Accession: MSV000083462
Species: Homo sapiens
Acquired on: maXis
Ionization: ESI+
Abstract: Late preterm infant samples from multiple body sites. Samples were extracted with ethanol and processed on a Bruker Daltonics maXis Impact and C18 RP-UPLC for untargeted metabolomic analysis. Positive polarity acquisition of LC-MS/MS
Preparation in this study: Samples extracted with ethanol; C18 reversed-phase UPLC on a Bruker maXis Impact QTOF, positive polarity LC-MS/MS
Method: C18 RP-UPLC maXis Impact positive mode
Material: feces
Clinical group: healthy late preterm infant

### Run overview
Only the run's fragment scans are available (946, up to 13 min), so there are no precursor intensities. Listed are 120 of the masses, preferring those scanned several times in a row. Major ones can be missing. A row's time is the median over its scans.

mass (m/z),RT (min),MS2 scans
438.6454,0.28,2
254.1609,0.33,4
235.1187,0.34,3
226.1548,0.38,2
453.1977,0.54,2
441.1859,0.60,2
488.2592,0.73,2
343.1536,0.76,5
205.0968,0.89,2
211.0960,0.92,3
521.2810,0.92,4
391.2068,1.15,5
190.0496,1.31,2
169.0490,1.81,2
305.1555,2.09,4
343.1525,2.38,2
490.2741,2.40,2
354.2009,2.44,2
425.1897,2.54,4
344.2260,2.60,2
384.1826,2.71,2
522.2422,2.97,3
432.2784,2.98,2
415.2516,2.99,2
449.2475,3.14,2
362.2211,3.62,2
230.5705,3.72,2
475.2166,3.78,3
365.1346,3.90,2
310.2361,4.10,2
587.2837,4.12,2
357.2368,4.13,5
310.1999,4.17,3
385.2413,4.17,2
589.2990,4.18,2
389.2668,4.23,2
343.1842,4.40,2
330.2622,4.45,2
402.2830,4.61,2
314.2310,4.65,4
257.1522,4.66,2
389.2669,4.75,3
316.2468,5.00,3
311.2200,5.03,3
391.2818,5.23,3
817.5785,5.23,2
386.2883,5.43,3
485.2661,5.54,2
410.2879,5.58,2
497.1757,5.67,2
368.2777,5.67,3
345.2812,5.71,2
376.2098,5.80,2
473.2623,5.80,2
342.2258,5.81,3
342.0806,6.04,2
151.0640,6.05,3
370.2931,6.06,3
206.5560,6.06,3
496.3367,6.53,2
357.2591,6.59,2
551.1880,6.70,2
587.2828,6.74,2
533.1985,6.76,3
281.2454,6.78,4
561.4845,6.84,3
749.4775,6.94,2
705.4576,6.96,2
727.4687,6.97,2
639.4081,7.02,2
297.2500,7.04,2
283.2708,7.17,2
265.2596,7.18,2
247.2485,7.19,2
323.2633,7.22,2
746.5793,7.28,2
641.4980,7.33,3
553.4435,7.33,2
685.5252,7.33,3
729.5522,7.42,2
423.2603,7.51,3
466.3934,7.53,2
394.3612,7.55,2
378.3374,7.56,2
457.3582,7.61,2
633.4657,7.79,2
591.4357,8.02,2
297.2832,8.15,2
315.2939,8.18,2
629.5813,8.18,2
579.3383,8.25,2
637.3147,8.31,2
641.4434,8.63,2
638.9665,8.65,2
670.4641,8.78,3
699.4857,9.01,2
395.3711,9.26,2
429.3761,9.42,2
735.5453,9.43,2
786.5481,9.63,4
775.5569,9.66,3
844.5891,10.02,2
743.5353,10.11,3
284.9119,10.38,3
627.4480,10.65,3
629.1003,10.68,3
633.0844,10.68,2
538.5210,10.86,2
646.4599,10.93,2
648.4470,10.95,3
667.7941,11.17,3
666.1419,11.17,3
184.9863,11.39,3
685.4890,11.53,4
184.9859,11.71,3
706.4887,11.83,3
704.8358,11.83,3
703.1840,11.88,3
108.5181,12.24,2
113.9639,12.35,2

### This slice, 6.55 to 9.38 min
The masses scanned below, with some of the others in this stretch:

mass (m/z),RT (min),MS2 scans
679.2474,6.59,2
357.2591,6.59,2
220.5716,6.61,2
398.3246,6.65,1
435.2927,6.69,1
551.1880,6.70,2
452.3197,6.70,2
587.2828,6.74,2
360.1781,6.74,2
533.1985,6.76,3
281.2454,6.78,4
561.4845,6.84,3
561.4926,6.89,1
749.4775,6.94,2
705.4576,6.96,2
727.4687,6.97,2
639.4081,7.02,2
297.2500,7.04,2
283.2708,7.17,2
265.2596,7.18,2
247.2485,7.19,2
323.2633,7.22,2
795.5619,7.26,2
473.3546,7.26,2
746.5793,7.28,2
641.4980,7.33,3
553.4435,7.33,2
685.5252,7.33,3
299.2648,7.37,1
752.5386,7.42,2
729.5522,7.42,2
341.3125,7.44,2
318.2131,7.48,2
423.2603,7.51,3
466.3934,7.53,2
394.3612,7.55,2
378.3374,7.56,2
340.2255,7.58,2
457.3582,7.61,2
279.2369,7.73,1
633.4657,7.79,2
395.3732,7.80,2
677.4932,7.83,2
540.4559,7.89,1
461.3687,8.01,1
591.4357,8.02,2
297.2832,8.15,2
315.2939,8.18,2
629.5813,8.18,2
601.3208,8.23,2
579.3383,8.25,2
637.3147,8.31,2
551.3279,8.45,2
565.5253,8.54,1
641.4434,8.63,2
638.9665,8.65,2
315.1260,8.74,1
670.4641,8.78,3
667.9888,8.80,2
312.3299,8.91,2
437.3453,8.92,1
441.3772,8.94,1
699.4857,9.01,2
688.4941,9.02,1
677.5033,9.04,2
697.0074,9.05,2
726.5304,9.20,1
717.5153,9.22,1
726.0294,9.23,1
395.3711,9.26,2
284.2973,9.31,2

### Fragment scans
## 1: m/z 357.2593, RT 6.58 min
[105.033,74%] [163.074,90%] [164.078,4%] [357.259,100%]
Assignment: Not annotated.

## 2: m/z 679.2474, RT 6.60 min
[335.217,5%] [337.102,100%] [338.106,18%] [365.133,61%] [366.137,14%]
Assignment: Tentative composition C38H40NaO10+. This ion alone may not settle the call.
Fragment ions: 337.102 = C18H18NaO5+

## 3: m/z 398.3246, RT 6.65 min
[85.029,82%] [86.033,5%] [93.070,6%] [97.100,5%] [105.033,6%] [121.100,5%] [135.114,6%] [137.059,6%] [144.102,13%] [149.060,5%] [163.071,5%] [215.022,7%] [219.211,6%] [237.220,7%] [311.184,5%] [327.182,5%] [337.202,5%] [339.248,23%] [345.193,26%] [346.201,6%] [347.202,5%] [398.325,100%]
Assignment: The ion is C23H44NO4+. This scan alone may not settle the call.

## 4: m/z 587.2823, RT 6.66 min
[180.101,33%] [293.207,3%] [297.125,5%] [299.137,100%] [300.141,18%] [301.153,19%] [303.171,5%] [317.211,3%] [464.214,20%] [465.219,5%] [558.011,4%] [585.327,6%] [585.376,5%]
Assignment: Ion C33H39N4O6+, likely [M+H]+ of C33H38N4O6; structure open. Likely class: Tetrapyrroles and derivatives.
Fragment ions: 464.214 = C26H30N3O5+; 301.153 = C17H21N2O3+; 299.137 = C17H19N2O3+; 180.101 = C10H14NO2+
Candidates for C33H38N4O6 [M+H]+, with the chance of each: C=CC1=C(C)C(=Cc2[nH]c(Cc3[nH]c(CC4NC(=O)C(C)=C4C=C)c(C)c3CCC(=O)O)c(CCC(=O)O)c2C)NC1=O 44%; none of these 56%

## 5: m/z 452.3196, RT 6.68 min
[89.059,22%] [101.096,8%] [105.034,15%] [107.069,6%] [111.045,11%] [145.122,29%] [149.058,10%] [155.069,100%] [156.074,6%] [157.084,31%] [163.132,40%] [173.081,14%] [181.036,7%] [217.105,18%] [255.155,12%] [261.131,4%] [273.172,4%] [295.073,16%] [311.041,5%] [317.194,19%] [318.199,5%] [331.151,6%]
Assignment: [M+NH4]+ of C22H42O8; best candidate, uncertain: Bis[2-(2-butoxyethoxy)ethyl] hexandioate, CCCCOCCOCCOC(=O)CCCCC(=O)OCCOCCOCCCC.
Fragment ions: 217.105 = C10H17O5+; 173.081 = C8H13O4+; 163.132 = C8H19O3+; 155.069 = C8H11O3+; 145.122 = C8H17O2+; 107.069 = C4H11O3+; 105.034 = C7H5O+; 101.096 = C6H13O+; 89.059 = C4H9O2+
Candidates for C22H42O8 [M+NH4]+, with the chance of each: Bis[2-(2-butoxyethoxy)ethyl] hexandioate, CCCCOCCOCCOC(=O)CCCCC(=O)OCCOCCOCCCC 67%; bis[2-[2-(2-methylpropoxy)ethoxy]ethyl] hexanedioate, CC(C)COCCOCCOC(=O)CCCCC(=O)OCCOCCOCC(C)C 5%; none of these 28%

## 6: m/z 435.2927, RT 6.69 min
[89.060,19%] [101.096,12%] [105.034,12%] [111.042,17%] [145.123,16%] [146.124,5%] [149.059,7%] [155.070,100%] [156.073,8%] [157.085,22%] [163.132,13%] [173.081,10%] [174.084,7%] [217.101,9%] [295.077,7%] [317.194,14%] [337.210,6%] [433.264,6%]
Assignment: Comes out with scan 5, and the two masses fit one molecule, C22H42O8, as [M+NH4]+ there and [M+H]+ here. Level 3: C22H42O8 | [M+H]+ | Bis[2-(2-butoxyethoxy)ethyl] hexandioate or isomer | C(CC)COCCOCCOC(=O)CCCCC(=O)OCCOCCOCCCC.
Fragment ions: 317.194 = C16H29O6+; 173.081 = C8H13O4+; 163.132 = C8H19O3+; 157.085 = C8H13O3+; 155.070 = C8H11O3+; 101.096 = C6H13O+; 89.060 = C4H9O2+

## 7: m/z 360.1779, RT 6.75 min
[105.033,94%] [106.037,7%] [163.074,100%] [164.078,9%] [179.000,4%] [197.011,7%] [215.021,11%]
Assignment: [M+NH4]+ of C20H22O5; best candidate, uncertain: Di(propylene glycol) dibenzoate, CC(COCC(C)OC(=O)c1ccccc1)OC(=O)c1ccccc1.
Fragment ions: 163.074 = C10H11O2+; 105.033 = C7H5O+
Candidates for C20H22O5 [M+NH4]+, with the chance of each: Di(propylene glycol) dibenzoate, CC(COCC(C)OC(=O)c1ccccc1)OC(=O)c1ccccc1 62%; 2-(2-benzoyloxypropoxy)propyl benzoate, CC(COC(=O)c1ccccc1)OCC(C)OC(=O)c1ccccc1 14%; 2-(1-benzoyloxypropan-2-yloxy)propyl benzoate, CC(COC(=O)c1ccccc1)OC(C)COC(=O)c1ccccc1 6%; 3-(3-benzoyloxypropoxy)propyl benzoate, O=C(OCCCOCCCOC(=O)c1ccccc1)c1ccccc1 4%; none of these 14%

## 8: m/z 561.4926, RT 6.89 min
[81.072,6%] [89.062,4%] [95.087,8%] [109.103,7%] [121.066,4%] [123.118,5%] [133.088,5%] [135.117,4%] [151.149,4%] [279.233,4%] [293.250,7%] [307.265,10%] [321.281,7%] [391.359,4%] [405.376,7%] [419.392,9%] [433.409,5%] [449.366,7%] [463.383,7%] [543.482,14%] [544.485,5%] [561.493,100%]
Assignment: Mass differences fit H2O to 543.482.

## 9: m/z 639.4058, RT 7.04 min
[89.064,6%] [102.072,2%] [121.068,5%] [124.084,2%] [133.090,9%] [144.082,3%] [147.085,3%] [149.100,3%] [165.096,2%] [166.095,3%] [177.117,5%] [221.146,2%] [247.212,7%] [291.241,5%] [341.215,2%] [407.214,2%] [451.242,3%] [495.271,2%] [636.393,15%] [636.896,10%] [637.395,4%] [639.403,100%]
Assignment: The ion is C33H60NaO10+. This scan alone may not settle the call.

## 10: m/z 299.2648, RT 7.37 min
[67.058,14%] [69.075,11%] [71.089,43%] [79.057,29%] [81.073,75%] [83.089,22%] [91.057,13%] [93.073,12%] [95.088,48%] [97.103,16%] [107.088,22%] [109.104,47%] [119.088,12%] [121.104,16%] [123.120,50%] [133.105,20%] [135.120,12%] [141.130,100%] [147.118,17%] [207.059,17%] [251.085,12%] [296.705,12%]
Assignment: Unknown.

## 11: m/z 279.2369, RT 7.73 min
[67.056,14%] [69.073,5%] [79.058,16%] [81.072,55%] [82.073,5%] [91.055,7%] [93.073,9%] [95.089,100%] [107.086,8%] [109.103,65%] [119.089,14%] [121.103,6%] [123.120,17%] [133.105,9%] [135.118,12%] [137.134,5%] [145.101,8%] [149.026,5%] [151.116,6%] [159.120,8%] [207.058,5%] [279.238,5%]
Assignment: No annotation.

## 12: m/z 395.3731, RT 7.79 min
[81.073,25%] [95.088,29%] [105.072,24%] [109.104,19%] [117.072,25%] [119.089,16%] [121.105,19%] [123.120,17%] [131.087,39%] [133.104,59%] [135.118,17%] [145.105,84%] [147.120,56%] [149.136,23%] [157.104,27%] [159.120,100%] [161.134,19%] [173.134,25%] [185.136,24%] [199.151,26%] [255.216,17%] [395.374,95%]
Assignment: No confident match or formula.

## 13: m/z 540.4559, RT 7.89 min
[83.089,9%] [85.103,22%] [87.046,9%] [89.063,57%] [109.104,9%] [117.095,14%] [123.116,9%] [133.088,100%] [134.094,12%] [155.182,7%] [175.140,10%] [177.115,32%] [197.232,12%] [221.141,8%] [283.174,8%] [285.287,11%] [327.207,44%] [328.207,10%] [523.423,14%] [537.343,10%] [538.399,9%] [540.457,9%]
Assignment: Tentative composition C32H62NO5+. This scan alone may not settle the call.

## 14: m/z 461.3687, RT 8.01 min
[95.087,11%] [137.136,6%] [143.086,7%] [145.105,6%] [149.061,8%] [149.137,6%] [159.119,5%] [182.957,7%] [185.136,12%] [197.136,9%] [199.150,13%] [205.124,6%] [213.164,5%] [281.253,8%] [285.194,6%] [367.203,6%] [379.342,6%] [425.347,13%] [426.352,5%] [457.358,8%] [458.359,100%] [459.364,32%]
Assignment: Mass differences fit 2 H2O to 425.347. Small ions: 143.086 C11H11+.

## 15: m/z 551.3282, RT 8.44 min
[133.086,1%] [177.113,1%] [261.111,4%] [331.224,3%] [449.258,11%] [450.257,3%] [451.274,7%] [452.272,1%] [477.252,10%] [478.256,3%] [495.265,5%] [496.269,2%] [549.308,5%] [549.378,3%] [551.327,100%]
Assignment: Tentative composition C33H44FN2O4+. This scan alone may not settle the call.
Fragment ions: 551.327 = precursor; 495.265 = C29H36FN2O4+; 477.252 = C29H34FN2O3+; 452.272 = C32H35FN+; 450.257 = C32H33FN+; 331.224 = C21H31O3+; 261.111 = C15H17O4+
Candidates for C33H43FN2O4 [M+H]+, with the chance of each: Cc1nc2c(cc(C3CCC(C)(C)CC3)n2C)c(-c2cc(F)c3c(c2C)CCCO3)c1C(OC(C)(C)C)C(=O)O 27%; none of these 73%

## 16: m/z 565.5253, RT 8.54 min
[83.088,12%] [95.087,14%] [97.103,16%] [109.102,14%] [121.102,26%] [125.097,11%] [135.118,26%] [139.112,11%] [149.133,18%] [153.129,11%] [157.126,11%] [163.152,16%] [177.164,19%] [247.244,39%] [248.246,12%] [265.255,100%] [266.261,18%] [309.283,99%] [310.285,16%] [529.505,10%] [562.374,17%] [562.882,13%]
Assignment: Mass differences fit 2 H2O to 529.505. Small ions: 139.112 C9H15O+, 109.102 C8H13+.

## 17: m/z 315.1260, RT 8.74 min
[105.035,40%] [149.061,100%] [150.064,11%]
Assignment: Formula candidates: C16H19N4OS+, score 0.28.

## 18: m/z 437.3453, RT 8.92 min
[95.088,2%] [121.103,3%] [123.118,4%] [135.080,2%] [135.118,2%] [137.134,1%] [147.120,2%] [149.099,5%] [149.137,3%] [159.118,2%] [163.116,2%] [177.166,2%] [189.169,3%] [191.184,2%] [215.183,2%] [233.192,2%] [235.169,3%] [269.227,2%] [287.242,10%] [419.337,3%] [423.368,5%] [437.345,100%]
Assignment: Mass differences fit H2O to 419.337.

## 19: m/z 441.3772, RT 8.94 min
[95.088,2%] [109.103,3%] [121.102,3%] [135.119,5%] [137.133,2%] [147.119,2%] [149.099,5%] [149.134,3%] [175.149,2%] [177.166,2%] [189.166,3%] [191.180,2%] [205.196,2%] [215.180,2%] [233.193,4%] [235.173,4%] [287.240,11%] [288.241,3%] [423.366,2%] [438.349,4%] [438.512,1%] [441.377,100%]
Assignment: Mass differences fit H2O to 423.366.

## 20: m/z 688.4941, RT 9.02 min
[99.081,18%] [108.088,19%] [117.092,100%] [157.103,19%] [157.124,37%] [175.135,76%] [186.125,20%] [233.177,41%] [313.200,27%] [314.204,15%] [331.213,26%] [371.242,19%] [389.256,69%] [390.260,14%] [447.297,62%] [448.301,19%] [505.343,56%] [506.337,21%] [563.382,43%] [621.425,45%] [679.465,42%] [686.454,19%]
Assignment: Tentative composition C37H70NO10+. This ion alone may not settle the call.

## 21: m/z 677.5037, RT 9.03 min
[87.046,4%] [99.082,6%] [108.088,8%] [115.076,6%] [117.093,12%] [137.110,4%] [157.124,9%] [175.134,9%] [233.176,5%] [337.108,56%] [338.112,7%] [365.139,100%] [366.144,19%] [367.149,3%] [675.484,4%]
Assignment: Tentative composition C37H70N2NaO7+. This scan alone may not settle the call.

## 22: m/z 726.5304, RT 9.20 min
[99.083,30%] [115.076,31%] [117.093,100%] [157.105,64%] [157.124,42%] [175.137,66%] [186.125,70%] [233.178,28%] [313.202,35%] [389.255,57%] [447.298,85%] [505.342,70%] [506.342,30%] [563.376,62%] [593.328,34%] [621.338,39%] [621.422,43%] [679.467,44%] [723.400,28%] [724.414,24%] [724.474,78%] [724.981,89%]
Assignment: Tentative composition C41H75NO7P+. The selected precursor is its M+2 isotope peak.

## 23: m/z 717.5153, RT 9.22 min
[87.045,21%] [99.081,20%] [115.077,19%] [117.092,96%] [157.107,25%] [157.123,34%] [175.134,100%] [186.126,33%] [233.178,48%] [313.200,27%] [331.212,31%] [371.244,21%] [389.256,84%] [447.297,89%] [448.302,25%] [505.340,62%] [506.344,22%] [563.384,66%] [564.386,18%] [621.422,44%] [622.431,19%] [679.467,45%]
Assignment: Small ions: 157.123 C9H17O2+, 99.081 C6H11O+, 87.045 C4H7O2+.

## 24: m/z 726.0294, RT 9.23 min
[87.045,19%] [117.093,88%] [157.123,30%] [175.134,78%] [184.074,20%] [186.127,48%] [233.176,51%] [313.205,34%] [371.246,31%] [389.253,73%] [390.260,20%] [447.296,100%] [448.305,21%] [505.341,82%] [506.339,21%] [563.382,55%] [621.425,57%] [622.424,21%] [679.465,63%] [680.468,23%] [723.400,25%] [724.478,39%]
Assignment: Small ions: 157.123 C9H17O2+.

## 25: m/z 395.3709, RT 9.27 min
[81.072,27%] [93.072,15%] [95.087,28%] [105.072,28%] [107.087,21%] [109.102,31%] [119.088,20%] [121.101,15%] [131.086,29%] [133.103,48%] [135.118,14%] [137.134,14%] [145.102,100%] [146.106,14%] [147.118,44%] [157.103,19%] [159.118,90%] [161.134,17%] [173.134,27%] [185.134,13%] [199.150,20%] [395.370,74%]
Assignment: Small ions: 131.086 C10H11+, 121.101 C9H13+, 109.102 C8H13+.

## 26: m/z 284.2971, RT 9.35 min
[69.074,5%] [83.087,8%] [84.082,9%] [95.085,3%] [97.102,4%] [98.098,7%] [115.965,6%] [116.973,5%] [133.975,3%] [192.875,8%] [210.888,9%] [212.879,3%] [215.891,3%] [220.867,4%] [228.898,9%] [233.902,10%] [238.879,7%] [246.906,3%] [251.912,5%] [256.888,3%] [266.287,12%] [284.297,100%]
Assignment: Reads as inorganic or metal-containing ion. This scan alone may not settle the call.

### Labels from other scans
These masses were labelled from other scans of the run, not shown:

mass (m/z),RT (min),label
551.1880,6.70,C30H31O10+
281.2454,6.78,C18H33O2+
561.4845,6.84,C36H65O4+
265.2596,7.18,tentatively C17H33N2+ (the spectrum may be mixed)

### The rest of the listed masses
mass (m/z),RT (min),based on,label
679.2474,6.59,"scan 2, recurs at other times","tentatively C38H40NaO10+ (perhaps background, or a peak's tail)"
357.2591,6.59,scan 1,unlabelled
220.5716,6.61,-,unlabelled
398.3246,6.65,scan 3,probably C23H44NO4+
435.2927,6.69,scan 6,"tentatively Bis[2-(2-butoxyethoxy)ethyl] hexandioate or an isomer, C22H42O8 [M+H]+, usually a lab contaminant"
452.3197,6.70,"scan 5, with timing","probably [M+NH4]+ of the molecule that gives 435.2927 (tentatively Bis[2-(2-butoxyethoxy)ethyl] hexandioate or an isomer), usually a lab contaminant"
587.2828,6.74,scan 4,probably C33H38N4O6 [M+H]+
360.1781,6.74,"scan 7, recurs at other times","tentatively Di(propylene glycol) dibenzoate, C20H22O5 [M+NH4]+, usually a lab contaminant (perhaps background, or a peak's tail)"
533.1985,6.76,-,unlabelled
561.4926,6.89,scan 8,unlabelled
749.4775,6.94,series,"likely an ethoxylated polymer, one of a series with steps of C2H4O"
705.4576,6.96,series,"likely an ethoxylated polymer, one of a series with steps of C2H4O"
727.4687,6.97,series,"likely an ethoxylated polymer, one of a series with steps of C2H4O"
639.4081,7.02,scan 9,"probably C33H60NaO10+, in a PEG-type series, so probably a contaminant"
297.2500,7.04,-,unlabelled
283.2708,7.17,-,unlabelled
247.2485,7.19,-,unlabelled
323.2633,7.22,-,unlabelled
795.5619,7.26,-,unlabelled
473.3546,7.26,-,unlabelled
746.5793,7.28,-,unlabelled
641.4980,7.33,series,"likely an ethoxylated polymer, one of a series with steps of C2H4O"
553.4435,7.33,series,"likely an ethoxylated polymer, one of a series with steps of C2H4O"
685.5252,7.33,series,"likely an ethoxylated polymer, one of a series with steps of C2H4O"
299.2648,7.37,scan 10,unlabelled
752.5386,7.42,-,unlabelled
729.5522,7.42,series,"likely an ethoxylated polymer, one of a series with steps of C2H4O"
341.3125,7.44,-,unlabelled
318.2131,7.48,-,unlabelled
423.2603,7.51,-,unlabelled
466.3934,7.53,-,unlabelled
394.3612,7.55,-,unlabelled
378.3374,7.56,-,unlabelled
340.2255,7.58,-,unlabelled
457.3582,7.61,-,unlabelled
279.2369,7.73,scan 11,unlabelled
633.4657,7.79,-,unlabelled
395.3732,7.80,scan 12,unlabelled
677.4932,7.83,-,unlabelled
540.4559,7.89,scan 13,tentatively C32H62NO5+
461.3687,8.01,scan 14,unlabelled
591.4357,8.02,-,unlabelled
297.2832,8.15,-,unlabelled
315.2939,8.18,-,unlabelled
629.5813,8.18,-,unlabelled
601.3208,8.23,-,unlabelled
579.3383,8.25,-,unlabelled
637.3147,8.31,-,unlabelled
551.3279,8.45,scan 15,tentatively C33H44FN2O4+
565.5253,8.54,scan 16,unlabelled
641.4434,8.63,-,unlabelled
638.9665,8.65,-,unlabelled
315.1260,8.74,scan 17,unlabelled
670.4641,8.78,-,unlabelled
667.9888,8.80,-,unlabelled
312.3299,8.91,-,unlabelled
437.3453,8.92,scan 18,unlabelled
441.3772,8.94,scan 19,unlabelled
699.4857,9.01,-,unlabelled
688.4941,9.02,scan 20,tentatively C37H70NO10+
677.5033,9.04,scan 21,tentatively C37H70N2NaO7+
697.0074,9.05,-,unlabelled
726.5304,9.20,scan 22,perhaps an isotope peak of C41H75NO7P+
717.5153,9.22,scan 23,unlabelled
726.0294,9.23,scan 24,unlabelled
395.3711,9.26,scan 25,unlabelled
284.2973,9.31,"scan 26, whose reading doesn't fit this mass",unlabelled

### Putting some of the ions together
- At 6.69 min, 2 masses probably come from one molecule, tentatively Bis[2-(2-butoxyethoxy)ethyl] hexandioate or an isomer (C22H42O8), usually a lab contaminant: 435.2927 [M+H]+ and 452.3197 [M+NH4]+.